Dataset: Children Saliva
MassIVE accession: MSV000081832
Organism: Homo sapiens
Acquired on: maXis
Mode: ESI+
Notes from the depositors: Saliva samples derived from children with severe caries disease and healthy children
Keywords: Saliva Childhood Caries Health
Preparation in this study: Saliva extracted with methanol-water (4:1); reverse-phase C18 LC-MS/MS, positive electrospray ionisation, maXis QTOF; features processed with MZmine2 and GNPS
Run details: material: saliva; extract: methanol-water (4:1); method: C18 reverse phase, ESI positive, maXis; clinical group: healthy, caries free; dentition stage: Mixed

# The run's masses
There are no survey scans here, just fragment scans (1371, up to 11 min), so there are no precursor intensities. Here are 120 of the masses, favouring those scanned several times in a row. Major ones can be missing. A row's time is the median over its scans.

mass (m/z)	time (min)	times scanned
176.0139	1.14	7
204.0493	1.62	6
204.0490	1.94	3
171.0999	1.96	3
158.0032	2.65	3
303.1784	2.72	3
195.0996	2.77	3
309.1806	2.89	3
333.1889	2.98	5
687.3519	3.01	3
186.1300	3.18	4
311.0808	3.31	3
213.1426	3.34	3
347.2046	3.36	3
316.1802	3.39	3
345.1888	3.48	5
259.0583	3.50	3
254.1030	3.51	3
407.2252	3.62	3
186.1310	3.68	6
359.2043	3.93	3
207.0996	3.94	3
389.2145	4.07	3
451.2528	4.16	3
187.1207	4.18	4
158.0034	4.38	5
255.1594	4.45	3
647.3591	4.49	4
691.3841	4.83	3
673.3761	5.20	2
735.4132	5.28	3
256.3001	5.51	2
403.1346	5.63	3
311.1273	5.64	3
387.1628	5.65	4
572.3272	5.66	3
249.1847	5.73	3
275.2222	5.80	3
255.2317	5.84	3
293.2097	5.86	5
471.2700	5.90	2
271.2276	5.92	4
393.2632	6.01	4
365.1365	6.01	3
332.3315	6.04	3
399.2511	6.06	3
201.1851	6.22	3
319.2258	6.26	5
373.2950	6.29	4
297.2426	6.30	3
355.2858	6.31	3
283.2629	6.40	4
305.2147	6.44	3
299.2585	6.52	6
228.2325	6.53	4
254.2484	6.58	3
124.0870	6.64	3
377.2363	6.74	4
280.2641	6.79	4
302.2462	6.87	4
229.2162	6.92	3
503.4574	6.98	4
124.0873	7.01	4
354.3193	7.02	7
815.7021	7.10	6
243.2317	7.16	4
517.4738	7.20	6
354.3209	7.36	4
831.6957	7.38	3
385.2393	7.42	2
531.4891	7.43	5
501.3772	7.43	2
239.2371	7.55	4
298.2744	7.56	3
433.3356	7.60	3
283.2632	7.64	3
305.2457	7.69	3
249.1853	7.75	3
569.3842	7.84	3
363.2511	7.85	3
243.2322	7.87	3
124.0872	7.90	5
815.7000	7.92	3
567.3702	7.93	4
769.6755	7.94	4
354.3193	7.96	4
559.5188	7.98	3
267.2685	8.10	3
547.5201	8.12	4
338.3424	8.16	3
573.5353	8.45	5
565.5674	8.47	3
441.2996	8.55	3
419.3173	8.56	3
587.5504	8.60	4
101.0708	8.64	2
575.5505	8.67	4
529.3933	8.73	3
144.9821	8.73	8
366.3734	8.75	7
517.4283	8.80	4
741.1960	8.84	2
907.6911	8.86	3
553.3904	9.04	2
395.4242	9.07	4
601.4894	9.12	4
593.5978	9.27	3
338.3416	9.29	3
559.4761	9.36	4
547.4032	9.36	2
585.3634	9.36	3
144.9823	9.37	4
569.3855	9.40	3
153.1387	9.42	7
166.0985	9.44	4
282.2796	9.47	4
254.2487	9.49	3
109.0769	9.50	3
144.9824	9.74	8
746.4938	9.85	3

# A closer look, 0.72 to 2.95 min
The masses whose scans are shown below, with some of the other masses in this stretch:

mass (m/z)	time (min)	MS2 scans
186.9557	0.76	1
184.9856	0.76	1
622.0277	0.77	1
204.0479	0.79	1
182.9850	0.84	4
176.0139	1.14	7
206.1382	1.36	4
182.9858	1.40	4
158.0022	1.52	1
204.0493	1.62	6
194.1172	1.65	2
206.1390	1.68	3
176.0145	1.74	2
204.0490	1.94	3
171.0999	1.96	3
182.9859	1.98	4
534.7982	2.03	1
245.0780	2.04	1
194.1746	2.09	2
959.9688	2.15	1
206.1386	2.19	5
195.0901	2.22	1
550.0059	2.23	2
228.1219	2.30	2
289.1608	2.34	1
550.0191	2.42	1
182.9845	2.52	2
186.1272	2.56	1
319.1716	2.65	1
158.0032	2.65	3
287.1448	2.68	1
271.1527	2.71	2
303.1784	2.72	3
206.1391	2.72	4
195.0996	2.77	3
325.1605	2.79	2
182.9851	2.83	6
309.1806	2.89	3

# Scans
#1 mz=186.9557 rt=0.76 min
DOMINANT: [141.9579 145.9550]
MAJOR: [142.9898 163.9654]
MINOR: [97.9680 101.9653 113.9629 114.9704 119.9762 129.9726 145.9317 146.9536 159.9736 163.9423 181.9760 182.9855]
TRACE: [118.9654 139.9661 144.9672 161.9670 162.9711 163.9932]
Likely inorganic or metal-containing ion.

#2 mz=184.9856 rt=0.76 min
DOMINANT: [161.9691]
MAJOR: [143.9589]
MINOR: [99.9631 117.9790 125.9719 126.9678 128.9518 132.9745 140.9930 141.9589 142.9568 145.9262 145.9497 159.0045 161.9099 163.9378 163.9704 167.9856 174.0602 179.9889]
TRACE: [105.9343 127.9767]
Likely inorganic or metal-containing ion. This scan alone may not settle the call.

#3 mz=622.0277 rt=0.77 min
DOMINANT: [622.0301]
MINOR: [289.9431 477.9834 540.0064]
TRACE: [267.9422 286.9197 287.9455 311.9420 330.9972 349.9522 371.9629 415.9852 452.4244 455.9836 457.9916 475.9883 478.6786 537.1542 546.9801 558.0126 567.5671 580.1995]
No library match. No formula scored well. Precursor loses CH2O2 + H2O to 558.0126.

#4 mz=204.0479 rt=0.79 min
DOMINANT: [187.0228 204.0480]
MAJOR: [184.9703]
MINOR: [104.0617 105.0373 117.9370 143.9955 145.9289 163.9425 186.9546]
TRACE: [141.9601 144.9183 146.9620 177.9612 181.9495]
Composition C8H11FNO2S+; not identified further. This scan alone may not settle the call.

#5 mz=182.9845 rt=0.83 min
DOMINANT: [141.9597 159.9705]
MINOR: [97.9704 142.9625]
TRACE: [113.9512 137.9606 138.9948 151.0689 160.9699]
Likely inorganic or metal-containing ion.

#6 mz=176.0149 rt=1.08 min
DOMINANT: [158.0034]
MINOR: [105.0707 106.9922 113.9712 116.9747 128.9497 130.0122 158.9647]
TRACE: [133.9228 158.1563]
Likely inorganic or metal-containing ion. This scan alone may not settle the call.

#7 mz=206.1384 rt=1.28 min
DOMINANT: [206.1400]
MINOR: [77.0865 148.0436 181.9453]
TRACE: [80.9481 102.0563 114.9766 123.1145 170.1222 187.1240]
Best ion formula, uncertain: C9H20NO4+. This scan alone may not settle the call.

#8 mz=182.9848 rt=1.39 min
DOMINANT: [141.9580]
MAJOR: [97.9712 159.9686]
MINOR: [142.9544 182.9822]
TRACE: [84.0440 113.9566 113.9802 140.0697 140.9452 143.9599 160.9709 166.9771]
Likely inorganic or metal-containing ion.

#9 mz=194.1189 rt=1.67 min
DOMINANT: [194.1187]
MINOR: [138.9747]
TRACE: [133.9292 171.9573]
Best ion formula, uncertain: C11H16NO2+. This scan alone may not settle the call.

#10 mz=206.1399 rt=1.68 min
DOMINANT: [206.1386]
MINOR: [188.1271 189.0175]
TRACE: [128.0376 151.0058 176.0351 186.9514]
Best ion formula, uncertain: C9H20NO4+. This scan alone may not settle the call.

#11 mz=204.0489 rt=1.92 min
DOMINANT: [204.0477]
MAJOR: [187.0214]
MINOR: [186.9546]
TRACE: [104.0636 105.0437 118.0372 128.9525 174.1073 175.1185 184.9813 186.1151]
Composition C8H11FNO2S+; not identified further. Class: Benzene and substituted derivatives.
Peak formulas, by exact mass:
- 187.0214: C8H8FO2S+ (loss of NH3)
- 204.0477: C8H11FNO2S+ precursor

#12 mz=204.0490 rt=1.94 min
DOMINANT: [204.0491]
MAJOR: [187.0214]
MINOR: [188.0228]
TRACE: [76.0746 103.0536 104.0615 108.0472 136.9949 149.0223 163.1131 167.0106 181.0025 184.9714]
Composition C8H11FNO2S+; not identified further. Class: Benzene and substituted derivatives.
Peak formulas, by exact mass:
- 103.0536: C8H7+
- 104.0615: C8H8+•
- 187.0214: C8H8FO2S+ (loss of NH3)
- 204.0491: C8H11FNO2S+ precursor

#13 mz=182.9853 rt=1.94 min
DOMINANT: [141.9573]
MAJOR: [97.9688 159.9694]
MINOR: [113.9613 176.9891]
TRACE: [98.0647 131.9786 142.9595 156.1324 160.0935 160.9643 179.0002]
Likely inorganic or metal-containing ion.

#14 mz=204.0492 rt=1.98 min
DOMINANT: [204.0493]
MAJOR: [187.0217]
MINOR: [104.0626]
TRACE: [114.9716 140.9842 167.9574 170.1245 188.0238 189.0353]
Composition C8H11FNO2S+; not identified further. Class: Benzene and substituted derivatives.
Peak formulas, by exact mass:
- 187.0217: C8H8FO2S+ (loss of NH3)
- 204.0493: C8H11FNO2S+ precursor

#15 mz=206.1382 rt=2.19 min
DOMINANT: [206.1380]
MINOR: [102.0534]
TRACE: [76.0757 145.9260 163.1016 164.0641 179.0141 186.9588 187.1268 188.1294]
Composition C9H20NO4+; not identified further.

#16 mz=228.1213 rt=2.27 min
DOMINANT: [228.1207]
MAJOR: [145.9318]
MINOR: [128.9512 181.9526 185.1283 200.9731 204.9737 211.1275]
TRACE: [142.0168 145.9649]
Composition C9H19NNaO4+; not identified further. This ion alone may not settle the call.

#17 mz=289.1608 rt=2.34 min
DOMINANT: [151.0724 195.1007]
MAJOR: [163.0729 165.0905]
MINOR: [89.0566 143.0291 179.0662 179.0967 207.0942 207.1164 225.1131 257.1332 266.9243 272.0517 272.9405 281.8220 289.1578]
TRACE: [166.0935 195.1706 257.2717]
Tentatively COCN(CO)c1nc(N)nc(N(COC)COC)n1 (C10H20N6O4, [M+H]+). This scan alone may not settle the call.
Peak formulas, by exact mass:
- 163.0729: C8H9N3O+•
- 165.0905: C8H11N3O+•
- 195.1007: C9H13N3O2+•
Possible structures for C10H20N6O4 [M+H]+ (probability):
- COCN(CO)c1nc(N)nc(N(COC)COC)n1 0.62
- COCNc1nc(NCOC)nc(N(CO)COC)n1 0.03
- none of these 0.35

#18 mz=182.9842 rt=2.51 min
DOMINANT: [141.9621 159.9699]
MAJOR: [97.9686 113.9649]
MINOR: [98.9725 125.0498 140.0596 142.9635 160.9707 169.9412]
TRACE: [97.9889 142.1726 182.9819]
Likely inorganic or metal-containing ion.

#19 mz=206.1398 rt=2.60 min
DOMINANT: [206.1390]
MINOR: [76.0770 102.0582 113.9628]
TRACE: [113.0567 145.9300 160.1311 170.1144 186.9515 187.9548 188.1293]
Composition C9H20NO4+; not identified further.

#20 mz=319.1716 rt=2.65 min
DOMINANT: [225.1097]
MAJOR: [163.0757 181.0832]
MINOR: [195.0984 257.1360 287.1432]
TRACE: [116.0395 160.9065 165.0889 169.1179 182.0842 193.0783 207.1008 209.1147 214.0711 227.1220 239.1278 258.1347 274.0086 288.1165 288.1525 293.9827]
Best ion formula, uncertain: C11H23N6O5+.
Peak formulas, by exact mass:
- 165.0889: C6H9N6+
- 181.0832: C8H11N3O2+•
- 195.0984: C6H15N2O5+ (loss of C5H8N4)
- 209.1147: C8H13N6O+
- 225.1097: C8H13N6O2+
- 257.1360: C9H17N6O3+ (loss of C2H6O2)
Possible structures for C11H22N6O5 [M+H]+ (probability):
- COCN(CO)c1nc(NCO)nc(N(COC)COC)n1 0.08
- COCNc1nc(N(CO)COC)nc(N(CO)COC)n1 0.06
- none of these 0.86

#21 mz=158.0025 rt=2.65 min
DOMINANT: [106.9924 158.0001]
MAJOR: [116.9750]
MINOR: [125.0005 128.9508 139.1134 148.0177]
Likely inorganic or metal-containing ion. This scan alone may not settle the call.

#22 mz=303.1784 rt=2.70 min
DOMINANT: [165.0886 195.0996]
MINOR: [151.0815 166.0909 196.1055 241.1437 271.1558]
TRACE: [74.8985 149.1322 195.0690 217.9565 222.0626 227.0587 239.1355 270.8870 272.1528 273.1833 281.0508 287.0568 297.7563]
Composition C11H23N6O4+; not identified further.
Peak formulas, by exact mass:
- 165.0886: C6H9N6+
- 195.0996: C9H13N3O2+•

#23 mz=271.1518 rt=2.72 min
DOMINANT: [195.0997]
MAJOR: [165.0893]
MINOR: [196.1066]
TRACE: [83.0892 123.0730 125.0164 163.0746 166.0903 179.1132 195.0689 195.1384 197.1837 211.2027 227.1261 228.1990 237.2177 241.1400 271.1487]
Best ion formula, uncertain: C10H19N6O3+. This ion alone may not settle the call.
Peak formulas, by exact mass:
- 179.1132: C5H15N4O3+ (loss of C5H4N2)
- 195.0997: C7H11N6O+ (loss of C3H8O2)
- 241.1400: C9H17N6O2+ (loss of CH2O)
- 271.1487: C10H19N6O3+ precursor

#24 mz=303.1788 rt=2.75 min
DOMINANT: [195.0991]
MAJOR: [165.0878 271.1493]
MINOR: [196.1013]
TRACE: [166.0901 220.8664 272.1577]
Composition C11H23N6O4+; not identified further.
Peak formulas, by exact mass:
- 195.0991: C9H13N3O2+•
- 271.1493: C10H19N6O3+ (loss of CH4O)

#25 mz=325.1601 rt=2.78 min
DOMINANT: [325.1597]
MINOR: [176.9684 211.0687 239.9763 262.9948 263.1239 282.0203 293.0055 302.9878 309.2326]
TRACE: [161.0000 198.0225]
Composition C11H22N6NaO4+; not identified further. This ion alone may not settle the call.

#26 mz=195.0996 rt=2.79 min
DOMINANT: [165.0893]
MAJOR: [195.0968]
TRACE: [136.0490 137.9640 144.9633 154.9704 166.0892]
Best ion formula, uncertain: C9H16NaO3+. This scan alone may not settle the call.
Peak formulas, by exact mass:
- 165.0893: C8H14NaO2+ (loss of CH2O)
- 195.0968: C9H16NaO3+ precursor

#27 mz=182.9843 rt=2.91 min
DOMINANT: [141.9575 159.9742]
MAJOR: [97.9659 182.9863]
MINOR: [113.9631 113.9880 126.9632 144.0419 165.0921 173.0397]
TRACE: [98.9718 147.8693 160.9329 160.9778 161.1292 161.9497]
Likely inorganic or metal-containing ion.

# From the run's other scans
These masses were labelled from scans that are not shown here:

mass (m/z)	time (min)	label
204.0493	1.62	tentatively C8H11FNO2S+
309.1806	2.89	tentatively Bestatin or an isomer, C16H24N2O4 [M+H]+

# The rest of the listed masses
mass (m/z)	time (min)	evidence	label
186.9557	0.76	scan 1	probably an inorganic or metal-containing ion
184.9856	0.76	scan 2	probably an inorganic or metal-containing ion
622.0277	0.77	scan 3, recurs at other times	unlabelled (perhaps background, or a peak's tail)
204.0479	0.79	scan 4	probably C8H11FNO2S+
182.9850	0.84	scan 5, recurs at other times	probably an inorganic or metal-containing ion (perhaps background, or a peak's tail)
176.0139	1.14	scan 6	probably an inorganic or metal-containing ion
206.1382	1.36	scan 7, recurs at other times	tentatively C9H20NO4+ (perhaps background, or a peak's tail)
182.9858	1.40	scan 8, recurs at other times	probably an inorganic or metal-containing ion (perhaps background, or a peak's tail)
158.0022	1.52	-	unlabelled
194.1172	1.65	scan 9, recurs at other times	tentatively C11H16NO2+ (perhaps background, or a peak's tail)
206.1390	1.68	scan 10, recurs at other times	tentatively C9H20NO4+ (perhaps background, or a peak's tail)
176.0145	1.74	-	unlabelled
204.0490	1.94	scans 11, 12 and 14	C8H11FNO2S+
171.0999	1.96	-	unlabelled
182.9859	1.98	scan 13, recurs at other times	probably an inorganic or metal-containing ion (perhaps background, or a peak's tail)
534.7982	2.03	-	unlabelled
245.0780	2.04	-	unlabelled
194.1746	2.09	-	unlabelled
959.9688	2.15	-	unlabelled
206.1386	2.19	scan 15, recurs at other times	probably C9H20NO4+ (perhaps background, or a peak's tail)
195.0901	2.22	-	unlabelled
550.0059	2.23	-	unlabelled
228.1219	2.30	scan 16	probably C9H19NNaO4+
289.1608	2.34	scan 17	tentatively COCN(CO)c1nc(N)nc(N(COC)COC)n1, C10H20N6O4 [M+H]+, usually a lab contaminant
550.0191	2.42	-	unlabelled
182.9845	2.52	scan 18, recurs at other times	probably an inorganic or metal-containing ion (perhaps background, or a peak's tail)
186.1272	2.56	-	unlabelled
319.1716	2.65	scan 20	tentatively C11H23N6O5+
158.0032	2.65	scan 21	probably an inorganic or metal-containing ion
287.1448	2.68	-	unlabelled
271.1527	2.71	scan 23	tentatively C10H19N6O3+
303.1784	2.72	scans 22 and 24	C11H23N6O4+
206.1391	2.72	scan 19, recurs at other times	probably C9H20NO4+ (perhaps background, or a peak's tail)
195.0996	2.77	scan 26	tentatively C9H16NaO3+
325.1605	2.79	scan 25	probably C11H22N6NaO4+
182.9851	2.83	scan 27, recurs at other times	probably an inorganic or metal-containing ion (perhaps background, or a peak's tail)